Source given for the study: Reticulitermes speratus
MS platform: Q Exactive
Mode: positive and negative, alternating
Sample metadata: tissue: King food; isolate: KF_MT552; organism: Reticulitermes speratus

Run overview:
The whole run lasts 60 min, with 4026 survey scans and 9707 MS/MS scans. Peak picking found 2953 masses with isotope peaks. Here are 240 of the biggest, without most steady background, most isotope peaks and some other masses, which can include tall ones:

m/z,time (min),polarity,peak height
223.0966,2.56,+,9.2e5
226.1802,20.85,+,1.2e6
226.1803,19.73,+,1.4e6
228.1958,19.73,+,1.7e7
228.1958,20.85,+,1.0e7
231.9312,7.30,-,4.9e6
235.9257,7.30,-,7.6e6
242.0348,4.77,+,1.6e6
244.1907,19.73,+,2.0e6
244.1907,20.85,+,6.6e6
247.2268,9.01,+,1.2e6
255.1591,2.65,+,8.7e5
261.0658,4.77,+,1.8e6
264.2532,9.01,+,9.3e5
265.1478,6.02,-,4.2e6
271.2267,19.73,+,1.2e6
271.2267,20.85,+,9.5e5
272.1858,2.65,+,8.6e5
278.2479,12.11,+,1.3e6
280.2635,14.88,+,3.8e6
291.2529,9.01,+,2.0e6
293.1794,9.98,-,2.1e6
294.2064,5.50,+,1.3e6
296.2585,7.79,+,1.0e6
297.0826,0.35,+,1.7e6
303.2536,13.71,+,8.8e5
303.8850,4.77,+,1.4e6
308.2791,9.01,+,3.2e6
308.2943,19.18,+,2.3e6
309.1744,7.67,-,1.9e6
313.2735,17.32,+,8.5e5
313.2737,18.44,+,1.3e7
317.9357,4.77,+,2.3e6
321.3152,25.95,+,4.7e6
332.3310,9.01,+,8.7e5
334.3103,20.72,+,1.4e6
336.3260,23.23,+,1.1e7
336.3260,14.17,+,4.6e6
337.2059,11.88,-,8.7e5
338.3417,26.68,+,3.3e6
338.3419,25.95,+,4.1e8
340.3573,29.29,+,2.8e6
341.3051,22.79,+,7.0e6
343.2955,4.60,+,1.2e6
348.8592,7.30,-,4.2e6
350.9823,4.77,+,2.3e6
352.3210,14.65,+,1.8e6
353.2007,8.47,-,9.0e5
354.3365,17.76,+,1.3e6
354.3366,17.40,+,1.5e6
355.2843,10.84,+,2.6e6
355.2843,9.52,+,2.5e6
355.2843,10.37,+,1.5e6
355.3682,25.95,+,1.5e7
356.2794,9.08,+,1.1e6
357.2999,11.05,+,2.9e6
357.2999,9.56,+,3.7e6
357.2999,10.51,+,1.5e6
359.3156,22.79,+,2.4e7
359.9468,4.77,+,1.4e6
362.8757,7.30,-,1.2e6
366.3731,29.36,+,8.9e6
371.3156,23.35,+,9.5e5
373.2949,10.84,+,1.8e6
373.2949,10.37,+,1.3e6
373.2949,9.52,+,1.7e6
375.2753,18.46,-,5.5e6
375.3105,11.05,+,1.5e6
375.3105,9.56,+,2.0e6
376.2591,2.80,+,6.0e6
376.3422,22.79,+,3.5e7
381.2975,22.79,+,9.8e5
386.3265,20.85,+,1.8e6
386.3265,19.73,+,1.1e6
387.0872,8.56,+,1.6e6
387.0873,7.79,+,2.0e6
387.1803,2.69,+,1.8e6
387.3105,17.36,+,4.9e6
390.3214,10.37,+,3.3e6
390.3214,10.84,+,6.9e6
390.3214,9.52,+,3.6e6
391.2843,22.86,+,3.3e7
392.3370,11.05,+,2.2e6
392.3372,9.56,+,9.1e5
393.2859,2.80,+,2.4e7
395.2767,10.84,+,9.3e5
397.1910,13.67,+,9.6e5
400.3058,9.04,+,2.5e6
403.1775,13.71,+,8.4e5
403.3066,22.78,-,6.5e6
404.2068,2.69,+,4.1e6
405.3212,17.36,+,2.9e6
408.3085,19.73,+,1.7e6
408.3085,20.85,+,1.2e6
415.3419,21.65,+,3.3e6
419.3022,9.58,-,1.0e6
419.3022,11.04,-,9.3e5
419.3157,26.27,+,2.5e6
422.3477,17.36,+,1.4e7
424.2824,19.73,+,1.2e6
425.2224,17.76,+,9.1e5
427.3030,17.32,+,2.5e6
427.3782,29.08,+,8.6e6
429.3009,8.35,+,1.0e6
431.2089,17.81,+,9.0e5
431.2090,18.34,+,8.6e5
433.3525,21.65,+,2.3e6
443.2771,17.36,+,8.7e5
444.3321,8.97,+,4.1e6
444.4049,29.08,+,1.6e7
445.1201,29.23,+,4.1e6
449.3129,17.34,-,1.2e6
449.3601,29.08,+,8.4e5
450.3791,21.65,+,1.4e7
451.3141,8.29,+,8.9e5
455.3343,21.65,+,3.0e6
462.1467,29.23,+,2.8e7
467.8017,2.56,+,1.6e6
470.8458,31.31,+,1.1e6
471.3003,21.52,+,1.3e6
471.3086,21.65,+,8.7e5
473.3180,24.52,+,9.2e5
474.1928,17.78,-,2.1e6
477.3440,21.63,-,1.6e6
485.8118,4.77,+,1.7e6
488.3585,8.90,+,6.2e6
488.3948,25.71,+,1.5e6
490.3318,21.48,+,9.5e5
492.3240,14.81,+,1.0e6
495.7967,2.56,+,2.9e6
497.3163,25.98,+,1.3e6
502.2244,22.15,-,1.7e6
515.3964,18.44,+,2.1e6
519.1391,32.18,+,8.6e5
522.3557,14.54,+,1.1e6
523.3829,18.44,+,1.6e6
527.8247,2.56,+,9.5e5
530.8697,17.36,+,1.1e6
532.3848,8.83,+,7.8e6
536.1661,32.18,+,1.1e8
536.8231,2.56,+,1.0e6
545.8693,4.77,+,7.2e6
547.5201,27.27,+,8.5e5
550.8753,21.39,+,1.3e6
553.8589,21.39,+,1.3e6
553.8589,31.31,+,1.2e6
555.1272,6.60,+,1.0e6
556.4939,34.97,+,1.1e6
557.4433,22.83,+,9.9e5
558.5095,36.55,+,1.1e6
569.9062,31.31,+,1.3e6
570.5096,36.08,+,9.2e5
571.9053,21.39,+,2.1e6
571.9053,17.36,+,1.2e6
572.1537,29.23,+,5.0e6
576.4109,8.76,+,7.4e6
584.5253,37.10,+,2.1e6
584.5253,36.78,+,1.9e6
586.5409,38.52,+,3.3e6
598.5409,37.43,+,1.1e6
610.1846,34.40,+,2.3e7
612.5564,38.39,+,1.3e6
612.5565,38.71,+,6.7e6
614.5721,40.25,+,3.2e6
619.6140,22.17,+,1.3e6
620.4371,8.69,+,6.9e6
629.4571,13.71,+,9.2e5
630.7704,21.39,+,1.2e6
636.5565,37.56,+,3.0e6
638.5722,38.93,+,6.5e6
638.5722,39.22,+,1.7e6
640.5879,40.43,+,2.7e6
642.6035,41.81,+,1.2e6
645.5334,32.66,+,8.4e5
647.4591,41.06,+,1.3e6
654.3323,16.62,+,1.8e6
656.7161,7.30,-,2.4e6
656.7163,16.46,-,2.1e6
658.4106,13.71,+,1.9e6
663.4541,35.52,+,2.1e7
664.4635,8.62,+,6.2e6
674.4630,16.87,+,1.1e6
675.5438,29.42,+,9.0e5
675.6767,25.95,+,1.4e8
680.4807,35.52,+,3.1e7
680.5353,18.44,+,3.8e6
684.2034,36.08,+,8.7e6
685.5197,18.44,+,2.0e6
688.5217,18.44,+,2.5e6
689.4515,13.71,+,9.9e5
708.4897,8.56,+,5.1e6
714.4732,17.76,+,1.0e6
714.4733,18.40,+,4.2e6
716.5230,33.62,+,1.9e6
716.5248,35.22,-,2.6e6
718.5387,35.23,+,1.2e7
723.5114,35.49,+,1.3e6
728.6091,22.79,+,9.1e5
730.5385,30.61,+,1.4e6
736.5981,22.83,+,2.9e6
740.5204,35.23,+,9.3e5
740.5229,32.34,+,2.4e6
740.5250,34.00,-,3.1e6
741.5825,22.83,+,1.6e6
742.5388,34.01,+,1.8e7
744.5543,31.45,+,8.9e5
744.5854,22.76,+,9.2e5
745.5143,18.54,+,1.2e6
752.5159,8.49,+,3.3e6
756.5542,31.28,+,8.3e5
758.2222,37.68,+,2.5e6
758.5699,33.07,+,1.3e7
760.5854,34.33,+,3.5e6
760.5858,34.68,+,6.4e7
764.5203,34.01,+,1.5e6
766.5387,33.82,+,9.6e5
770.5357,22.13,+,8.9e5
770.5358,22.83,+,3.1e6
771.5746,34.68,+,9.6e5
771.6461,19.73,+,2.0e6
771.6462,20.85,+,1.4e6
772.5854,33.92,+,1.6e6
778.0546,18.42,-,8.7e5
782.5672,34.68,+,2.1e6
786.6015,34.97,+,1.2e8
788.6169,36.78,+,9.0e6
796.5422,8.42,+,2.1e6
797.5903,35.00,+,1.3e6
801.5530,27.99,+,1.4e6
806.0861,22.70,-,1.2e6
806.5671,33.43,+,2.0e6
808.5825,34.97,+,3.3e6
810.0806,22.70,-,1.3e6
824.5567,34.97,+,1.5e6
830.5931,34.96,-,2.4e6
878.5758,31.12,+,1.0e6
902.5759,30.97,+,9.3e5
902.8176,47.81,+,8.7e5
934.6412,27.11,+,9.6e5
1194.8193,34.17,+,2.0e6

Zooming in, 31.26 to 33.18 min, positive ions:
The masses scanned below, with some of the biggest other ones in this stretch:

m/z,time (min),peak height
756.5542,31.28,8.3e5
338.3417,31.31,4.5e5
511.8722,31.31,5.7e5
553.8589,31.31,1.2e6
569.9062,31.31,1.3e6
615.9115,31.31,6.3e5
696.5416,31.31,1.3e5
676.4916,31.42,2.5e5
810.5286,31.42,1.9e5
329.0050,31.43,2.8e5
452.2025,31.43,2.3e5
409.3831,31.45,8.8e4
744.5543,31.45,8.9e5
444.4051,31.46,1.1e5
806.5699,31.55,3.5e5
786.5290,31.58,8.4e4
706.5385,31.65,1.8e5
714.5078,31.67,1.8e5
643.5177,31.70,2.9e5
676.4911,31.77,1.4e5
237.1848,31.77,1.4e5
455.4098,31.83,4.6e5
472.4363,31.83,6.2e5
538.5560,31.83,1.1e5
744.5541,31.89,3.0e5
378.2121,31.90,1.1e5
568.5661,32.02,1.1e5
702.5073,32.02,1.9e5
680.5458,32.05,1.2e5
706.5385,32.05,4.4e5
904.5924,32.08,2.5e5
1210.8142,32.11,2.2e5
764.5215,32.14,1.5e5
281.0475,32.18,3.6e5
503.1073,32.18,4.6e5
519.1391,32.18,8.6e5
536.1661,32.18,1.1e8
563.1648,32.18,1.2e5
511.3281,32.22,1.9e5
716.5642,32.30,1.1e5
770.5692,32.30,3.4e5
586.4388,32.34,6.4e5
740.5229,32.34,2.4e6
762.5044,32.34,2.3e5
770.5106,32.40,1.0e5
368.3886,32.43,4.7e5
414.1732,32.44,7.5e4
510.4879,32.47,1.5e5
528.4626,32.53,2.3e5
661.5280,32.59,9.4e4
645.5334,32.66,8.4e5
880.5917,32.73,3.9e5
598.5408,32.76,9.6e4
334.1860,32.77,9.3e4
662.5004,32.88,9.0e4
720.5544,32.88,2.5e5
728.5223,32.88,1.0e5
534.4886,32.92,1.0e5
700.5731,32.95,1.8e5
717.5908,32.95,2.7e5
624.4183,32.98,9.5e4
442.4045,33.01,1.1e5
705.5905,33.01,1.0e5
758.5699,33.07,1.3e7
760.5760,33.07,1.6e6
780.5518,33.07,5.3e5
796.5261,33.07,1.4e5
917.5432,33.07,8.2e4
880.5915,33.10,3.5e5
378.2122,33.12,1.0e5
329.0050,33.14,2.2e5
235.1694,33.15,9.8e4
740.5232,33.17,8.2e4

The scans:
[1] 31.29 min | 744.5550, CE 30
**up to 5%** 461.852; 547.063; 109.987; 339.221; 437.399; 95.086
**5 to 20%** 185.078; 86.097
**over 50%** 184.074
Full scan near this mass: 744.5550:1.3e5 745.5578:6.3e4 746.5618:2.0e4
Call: Composition C41H79NO8P+; not identified further.
Peak assignments: 86.097 = C5H12N+ | 184.074 = C5H15NO4P+

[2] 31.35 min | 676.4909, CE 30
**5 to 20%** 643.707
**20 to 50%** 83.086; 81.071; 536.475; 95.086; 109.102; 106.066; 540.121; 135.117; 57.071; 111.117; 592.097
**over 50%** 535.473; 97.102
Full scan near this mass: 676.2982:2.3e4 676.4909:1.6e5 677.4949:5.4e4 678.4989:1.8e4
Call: Level 3: PE 31:1 | C36H70NO8P | [M+H]+.
Peak assignments: 57.071 = C4H9+ | 81.071 = C6H9+ | 83.086 = C6H11+ | 95.086 = C7H11+ | 97.102 = C7H13+ | 106.066 = C7H8N+ | 109.102 = C8H13+ | 111.117 = C8H15+ | 135.117 = C10H15+ | 535.473 = C34H63O4+

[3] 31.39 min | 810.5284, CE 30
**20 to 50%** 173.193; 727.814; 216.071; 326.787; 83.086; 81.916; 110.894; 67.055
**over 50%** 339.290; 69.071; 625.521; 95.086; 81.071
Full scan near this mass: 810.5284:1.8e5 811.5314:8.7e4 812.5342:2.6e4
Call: Fragments are those of a phosphatidylserine. Mass fits PS 38:5, C44H76NO10P, as [M+H]+.
Peak assignments: 67.055 = C5H7+ | 69.071 = C5H9+ | 81.071 = C6H9+ | 83.086 = C6H11+ | 95.086 = C7H11+ | 339.290 = C21H39O3+ | 625.521 = C41H69O4+

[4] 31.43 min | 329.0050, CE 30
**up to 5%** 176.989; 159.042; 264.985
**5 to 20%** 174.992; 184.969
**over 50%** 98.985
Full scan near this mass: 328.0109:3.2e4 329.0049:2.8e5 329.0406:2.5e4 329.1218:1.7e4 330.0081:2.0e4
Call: Tentative formulas, best first: C6H11N4O8P2+ 0.12.

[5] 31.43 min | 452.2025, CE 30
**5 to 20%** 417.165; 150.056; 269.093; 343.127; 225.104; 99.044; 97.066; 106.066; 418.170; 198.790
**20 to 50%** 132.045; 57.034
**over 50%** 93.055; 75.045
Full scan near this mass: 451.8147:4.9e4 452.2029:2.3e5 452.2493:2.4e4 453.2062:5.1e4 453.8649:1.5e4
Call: C21H30N3O8+; most likely C21H26N2O8 as [M+NH4]+. No structure assigned.
Structure candidates for C21H26N2O8 [M+NH4]+, most likely first: O=C(Nc1ccc(Cc2ccc(NC(=O)OCC(O)CO)cc2)cc1)OCC(O)CO (in silico): 0.21 | O=C(Nc1ccc(Cc2ccc(NC(=O)OC(CO)CO)cc2)cc1)OC(CO)CO: 0.06 | other: 0.73
Peak assignments: 57.034 = C3H5O+ | 75.045 = C3H7O2+ | 93.055 = C3H9O3+ | 97.066 = C6H9O+ | 99.044 = C5H7O2+ | 106.066 = C7H8N+ | 132.045 = C8H6NO+ | 150.056 = C8H8NO2+ | 225.104 = C14H13N2O+ | 343.127 = C15H21NO8+•

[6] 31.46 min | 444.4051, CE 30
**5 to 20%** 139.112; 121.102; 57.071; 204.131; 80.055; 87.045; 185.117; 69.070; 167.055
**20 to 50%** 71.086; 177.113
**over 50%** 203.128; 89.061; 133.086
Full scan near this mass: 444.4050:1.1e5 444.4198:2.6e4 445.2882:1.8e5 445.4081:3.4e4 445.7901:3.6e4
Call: C26H54NO4+; most likely C26H50O4 as [M+NH4]+. No structure assigned.
Structure candidates for C26H50O4 [M+NH4]+, most likely first: Dioctyl sebacate, CCCCCCCCOC(=O)CCCCCCCCC(=O)OCCCCCCCC: 0.25 | bis (2ethylhexyl) sebacate, CCCCC(CC)COC(=O)CCCCCCCCC(=O)OCC(CC)CCCC: 0.11 | bis(6-methylheptyl) decanedioate, CC(C)CCCCCOC(=O)CCCCCCCCC(=O)OCCCCCC(C)C: 0.07 | other: 0.57
Peak assignments: 57.071 = C4H9+ | 69.070 = C5H9+ | 71.086 = C5H11+ | 87.045 = C4H7O2+ | 121.102 = C9H13+ | 139.112 = C9H15O+ | 185.117 = C10H17O3+ | 203.128 = C10H19O4+

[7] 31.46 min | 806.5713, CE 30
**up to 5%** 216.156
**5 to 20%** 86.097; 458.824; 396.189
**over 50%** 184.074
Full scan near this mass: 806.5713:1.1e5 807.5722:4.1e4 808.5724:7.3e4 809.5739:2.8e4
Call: [M+H]+ of PC 38:6, C46H80NO8P (rule-based lipid annotation).
Peak assignments: 86.097 = C5H12N+ | 184.074 = C5H15NO4P+

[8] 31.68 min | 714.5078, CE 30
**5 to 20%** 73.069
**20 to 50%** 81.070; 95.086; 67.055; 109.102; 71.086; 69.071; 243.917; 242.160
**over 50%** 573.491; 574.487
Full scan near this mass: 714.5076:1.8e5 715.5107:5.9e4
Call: [M+H]+ of PE 34:3, C39H72NO8P (rule-based lipid annotation).
Peak assignments: 67.055 = C5H7+ | 69.071 = C5H9+ | 71.086 = C5H11+ | 81.070 = C6H9+ | 95.086 = C7H11+ | 109.102 = C8H13+

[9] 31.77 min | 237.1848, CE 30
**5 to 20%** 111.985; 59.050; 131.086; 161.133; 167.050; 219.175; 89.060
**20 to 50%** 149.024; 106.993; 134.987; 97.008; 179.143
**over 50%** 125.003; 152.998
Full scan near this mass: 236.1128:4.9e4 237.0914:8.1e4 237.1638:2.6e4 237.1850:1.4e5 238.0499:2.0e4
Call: Composition C15H25O2+; not identified further. A better scan would help confirm this. Some main peaks are unassigned, so the spectrum may be mixed. The spectrum may be mixed.

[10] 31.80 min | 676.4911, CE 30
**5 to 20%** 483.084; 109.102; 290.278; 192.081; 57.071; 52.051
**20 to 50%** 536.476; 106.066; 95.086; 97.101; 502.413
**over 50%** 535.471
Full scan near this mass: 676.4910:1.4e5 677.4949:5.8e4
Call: Level 3: PE 31:1 | C36H70NO8P | [M+H]+.
Peak assignments: 57.071 = C4H9+ | 95.086 = C7H11+ | 97.101 = C7H13+ | 106.066 = C7H8N+ | 109.102 = C8H13+ | 192.081 = C14H10N+

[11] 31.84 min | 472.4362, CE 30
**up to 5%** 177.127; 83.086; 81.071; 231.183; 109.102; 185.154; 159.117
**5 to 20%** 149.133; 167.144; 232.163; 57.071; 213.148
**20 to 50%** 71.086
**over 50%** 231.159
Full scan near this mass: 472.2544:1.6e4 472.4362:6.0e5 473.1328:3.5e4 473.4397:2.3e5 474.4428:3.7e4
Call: C28H58NO4+; most likely C28H54O4 as [M+NH4]+. No structure assigned.
Structure candidates for C28H54O4 [M+NH4]+, most likely first: bis(2-ethylhexyl) dodecanedioate, CCCCC(CC)COC(=O)CCCCCCCCCCC(=O)OCC(CC)CCCC: 0.13 | other: 0.87
Peak assignments: 57.071 = C4H9+ | 71.086 = C5H11+ | 149.133 = C11H17+ | 167.144 = C11H19O+ | 213.148 = C12H21O3+ | 231.159 = C12H23O4+

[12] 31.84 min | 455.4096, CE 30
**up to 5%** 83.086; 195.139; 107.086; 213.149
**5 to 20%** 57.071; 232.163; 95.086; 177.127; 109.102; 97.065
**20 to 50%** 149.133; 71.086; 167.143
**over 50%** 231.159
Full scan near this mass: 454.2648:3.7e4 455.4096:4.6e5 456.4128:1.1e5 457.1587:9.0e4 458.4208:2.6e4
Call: Elutes with scan 11, and together they fit one molecule, C28H54O4, as [M+NH4]+ there and [M+H]+ here. That would make the ion C28H55O4+.
Structure candidates for C28H54O4 [M+H]+, most likely first: bis(2-ethylhexyl) dodecanedioate, CCCCC(CC)COC(=O)CCCCCCCCCCC(=O)OCC(CC)CCCC: 0.14 | 12-hexadecoxy-12-oxododecanoic acid, CCCCCCCCCCCCCCCCOC(=O)CCCCCCCCCCC(=O)O: 0.07 | other: 0.79
Peak assignments: 57.071 = C4H9+ | 71.086 = C5H11+ | 83.086 = C6H11+ | 95.086 = C7H11+ | 97.065 = C6H9O+ | 107.086 = C8H11+ | 109.102 = C8H13+ | 149.133 = C11H17+ | 167.143 = C11H19O+ | 195.139 = C12H19O2+ | 231.159 = C12H23O4+

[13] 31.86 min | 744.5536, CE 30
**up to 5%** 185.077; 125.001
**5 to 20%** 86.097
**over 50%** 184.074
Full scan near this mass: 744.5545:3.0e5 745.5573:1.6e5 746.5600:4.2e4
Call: Composition C41H79NO8P+; not identified further.
Peak assignments: 86.097 = C5H12N+ | 184.074 = C5H15NO4P+

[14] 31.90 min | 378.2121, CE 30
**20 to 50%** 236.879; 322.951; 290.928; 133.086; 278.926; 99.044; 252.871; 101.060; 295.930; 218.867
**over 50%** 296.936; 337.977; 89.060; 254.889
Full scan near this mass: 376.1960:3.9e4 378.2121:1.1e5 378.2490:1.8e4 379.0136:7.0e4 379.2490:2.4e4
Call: Unknown.

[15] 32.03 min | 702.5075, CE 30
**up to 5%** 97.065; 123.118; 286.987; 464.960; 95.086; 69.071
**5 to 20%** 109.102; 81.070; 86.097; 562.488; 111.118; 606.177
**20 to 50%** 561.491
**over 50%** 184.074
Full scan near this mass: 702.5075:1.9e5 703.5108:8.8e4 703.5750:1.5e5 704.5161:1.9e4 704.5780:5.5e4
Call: Composition C38H73NO8P+; not identified further. Class: Glycerophospholipids.
Peak assignments: 69.071 = C5H9+ | 81.070 = C6H9+ | 86.097 = C5H12N+ | 95.086 = C7H11+ | 97.065 = C6H9O+ | 109.102 = C8H13+ | 111.118 = C8H15+ | 123.118 = C9H15+ | 184.074 = C5H15NO4P+ | 561.491 = C36H65O4+

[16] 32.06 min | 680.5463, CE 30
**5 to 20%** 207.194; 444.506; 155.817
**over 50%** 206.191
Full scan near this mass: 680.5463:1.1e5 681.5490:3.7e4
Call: Probably HexCer 34:2;O2, C40H75NO8, as [M+H-H2O]+.
Peak assignments: 206.191 = C14H24N+

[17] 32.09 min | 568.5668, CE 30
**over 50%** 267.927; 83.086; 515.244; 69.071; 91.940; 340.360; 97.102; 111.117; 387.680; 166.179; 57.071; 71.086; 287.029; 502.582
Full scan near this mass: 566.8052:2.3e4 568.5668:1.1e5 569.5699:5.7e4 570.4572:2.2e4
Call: Composition C36H74NO3+; not identified further. A better scan would help confirm this. Some main peaks are unassigned, so the spectrum may be mixed.

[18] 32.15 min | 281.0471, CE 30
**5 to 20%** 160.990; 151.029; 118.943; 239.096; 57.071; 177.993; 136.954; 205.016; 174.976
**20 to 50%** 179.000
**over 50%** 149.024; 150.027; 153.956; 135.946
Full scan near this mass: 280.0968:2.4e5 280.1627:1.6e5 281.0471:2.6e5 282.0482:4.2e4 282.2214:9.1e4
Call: No annotation.

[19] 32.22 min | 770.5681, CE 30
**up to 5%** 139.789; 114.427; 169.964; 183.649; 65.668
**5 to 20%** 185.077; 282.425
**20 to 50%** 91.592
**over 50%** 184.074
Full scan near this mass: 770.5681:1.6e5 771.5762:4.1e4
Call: Tentative composition C43H81NO8P+.
Peak assignments: 184.074 = C5H15NO4P+

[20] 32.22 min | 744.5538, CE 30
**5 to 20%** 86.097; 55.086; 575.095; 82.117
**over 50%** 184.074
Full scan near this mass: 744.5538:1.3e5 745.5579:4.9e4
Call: Composition C41H79NO8P+; not identified further.
Peak assignments: 86.097 = C5H12N+ | 184.074 = C5H15NO4P+

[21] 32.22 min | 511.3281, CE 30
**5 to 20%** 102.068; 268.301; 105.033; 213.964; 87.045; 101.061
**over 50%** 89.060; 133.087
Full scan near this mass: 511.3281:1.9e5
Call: Not annotated.

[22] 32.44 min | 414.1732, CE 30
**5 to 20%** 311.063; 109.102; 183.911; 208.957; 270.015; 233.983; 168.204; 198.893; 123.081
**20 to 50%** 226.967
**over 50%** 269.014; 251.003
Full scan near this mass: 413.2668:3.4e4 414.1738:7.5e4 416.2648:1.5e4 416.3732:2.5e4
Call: No confident match or formula.

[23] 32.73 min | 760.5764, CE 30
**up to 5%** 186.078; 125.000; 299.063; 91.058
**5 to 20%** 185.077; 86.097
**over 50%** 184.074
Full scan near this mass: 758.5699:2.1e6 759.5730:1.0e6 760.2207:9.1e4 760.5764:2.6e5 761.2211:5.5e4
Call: A weak lead: PC 34:2, C42H80NO8P, [M+H]+. What was isolated is the M+2 isotope of that ion.

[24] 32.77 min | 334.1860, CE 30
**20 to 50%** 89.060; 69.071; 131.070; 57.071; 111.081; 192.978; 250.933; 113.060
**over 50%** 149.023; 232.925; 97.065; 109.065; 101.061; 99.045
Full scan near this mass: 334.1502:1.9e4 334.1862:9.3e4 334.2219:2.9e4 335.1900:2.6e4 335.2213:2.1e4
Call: Tentative composition C15H28NO7+. The call may need more than this one scan.
Peak assignments: 57.071 = C4H9+ | 69.071 = C5H9+ | 89.060 = C4H9O2+ | 97.065 = C6H9O+ | 99.045 = C5H7O2+ | 101.061 = C5H9O2+ | 109.065 = C7H9O+ | 111.081 = C7H11O+ | 113.060 = C6H9O2+ | 131.070 = C6H11O3+ | 149.023 = C8H5O3+

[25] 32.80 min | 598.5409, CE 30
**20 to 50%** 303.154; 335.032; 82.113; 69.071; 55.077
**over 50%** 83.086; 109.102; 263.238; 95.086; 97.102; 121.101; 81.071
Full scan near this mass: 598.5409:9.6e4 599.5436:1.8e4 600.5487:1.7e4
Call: Tentative composition C36H72NO5+.
Peak assignments: 69.071 = C5H9+ | 81.071 = C6H9+ | 83.086 = C6H11+ | 95.086 = C7H11+ | 97.102 = C7H13+ | 109.102 = C8H13+ | 121.101 = C9H13+ | 263.238 = C18H31O+

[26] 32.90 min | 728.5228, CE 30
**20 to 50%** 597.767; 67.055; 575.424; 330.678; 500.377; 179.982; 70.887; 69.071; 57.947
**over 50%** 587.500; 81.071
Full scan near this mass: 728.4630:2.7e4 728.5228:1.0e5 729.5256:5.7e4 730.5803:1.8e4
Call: Tentative composition C40H75NO8P+.

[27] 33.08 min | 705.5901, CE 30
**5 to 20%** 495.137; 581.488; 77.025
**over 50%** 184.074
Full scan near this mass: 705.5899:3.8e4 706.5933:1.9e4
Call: Probably SM 34:0;O2, C39H81N2O6P, as [M+H]+.
Peak assignments: 184.074 = C5H15NO4P+

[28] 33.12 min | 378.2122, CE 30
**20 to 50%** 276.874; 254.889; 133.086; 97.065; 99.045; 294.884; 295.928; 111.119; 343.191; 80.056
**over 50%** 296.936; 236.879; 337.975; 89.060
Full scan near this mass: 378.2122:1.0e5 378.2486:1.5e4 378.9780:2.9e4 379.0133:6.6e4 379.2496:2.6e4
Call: No annotation.

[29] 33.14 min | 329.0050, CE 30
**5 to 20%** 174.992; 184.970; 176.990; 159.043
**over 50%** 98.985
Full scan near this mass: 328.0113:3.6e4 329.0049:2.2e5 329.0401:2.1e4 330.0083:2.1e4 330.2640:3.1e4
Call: Tentative formulas, best first: C7H11ClN4O7P+ 0.14; C6H11N4O8P2+ 0.10.

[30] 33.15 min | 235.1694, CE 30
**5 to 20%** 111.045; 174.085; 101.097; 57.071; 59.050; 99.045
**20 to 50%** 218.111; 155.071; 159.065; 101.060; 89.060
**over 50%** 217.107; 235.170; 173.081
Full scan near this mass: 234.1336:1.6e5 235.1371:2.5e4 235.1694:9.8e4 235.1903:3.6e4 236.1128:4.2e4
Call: Tentative composition C15H23O2+. The call may need more than this one scan. Some main peaks are unassigned, so the spectrum may be mixed.

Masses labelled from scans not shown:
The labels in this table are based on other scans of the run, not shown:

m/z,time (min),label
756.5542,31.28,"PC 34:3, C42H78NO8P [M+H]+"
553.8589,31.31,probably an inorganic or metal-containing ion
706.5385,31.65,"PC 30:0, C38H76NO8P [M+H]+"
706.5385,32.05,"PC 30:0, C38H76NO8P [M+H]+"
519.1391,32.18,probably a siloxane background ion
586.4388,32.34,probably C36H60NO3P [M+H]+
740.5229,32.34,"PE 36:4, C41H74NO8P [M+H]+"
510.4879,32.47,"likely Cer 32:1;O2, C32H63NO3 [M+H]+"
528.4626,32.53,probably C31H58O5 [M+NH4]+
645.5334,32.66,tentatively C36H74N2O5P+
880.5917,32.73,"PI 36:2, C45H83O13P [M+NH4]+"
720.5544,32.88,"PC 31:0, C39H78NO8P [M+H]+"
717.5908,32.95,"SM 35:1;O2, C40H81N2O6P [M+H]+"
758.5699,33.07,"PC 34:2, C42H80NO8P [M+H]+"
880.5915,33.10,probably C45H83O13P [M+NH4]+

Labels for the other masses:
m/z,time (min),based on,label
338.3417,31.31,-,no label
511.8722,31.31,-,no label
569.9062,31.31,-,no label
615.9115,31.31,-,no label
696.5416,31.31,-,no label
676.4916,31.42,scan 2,"PE 31:1, C36H70NO8P [M+H]+"
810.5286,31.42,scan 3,"PS 38:5, C44H76NO10P [M+H]+"
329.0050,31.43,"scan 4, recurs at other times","no label (perhaps background, or a peak's tail)"
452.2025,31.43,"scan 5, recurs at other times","probably C21H26N2O8 [M+NH4]+ (perhaps background, or a peak's tail)"
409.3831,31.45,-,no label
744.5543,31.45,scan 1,C41H79NO8P+
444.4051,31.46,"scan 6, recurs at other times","probably C26H50O4 [M+NH4]+ (perhaps background, or a peak's tail)"
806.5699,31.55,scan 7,"PC 38:6, C46H80NO8P [M+H]+"
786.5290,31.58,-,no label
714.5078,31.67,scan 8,"PE 34:3, C39H72NO8P [M+H]+"
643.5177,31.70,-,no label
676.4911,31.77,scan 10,"PE 31:1, C36H70NO8P [M+H]+"
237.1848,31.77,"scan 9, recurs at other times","probably C15H25O2+ (the spectrum may be mixed) (perhaps background, or a peak's tail)"
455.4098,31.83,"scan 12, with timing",probably [M+H]+ of the molecule that gives 472.4363 (C28H54O4)
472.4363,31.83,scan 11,probably C28H54O4 [M+NH4]+
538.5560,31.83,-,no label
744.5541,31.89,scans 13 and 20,C41H79NO8P+
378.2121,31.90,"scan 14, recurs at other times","no label (perhaps background, or a peak's tail)"
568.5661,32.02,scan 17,probably C36H74NO3+ (the spectrum may be mixed)
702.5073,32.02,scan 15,C38H73NO8P+
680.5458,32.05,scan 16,"likely HexCer 34:2;O2, C40H75NO8 [M+H-H2O]+"
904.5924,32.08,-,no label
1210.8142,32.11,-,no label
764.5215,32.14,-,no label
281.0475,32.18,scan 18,no label
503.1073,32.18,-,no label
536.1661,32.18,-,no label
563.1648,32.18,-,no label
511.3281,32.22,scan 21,no label
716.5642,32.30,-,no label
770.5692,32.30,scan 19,tentatively C43H81NO8P+
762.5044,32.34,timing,probably [M+Na]+ of the molecule that gives 740.5229 (PE 36:4)
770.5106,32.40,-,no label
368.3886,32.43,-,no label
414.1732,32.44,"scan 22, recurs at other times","no label (perhaps background, or a peak's tail)"
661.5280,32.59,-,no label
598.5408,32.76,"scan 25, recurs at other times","tentatively C36H72NO5+ (perhaps background, or a peak's tail)"
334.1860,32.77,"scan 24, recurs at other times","tentatively C15H28NO7+ (perhaps background, or a peak's tail)"
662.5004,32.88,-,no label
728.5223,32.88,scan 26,tentatively C40H75NO8P+
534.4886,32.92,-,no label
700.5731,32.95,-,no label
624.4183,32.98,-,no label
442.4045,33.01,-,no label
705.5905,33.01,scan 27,"likely SM 34:0;O2, C39H81N2O6P [M+H]+"
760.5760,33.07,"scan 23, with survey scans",probably an isotope peak of 758.5699
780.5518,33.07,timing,probably [M+Na]+ of the molecule that gives 758.5699 (PC 34:2)
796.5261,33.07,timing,probably [M+K]+ of the molecule that gives 758.5699 (PC 34:2)
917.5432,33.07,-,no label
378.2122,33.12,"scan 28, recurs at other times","no label (perhaps background, or a peak's tail)"
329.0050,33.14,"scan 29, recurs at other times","no label (perhaps background, or a peak's tail)"
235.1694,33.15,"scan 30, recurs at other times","tentatively C15H23O2+ (the spectrum may be mixed) (perhaps background, or a peak's tail)"
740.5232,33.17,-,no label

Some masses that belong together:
- At 31.83 min, 2 masses probably come from one molecule, C28H54O4: 472.4363 [M+NH4]+ and 455.4098 [M+H]+.
- At 32.34 min, 2 masses probably come from one molecule, PE 36:4 (C41H74NO8P): 740.5229 [M+H]+ and 762.5044 [M+Na]+.
- At 33.07 min, 3 masses probably come from one molecule, PC 34:2 (C42H80NO8P): 758.5699 [M+H]+, 780.5518 [M+Na]+ and 796.5261 [M+K]+.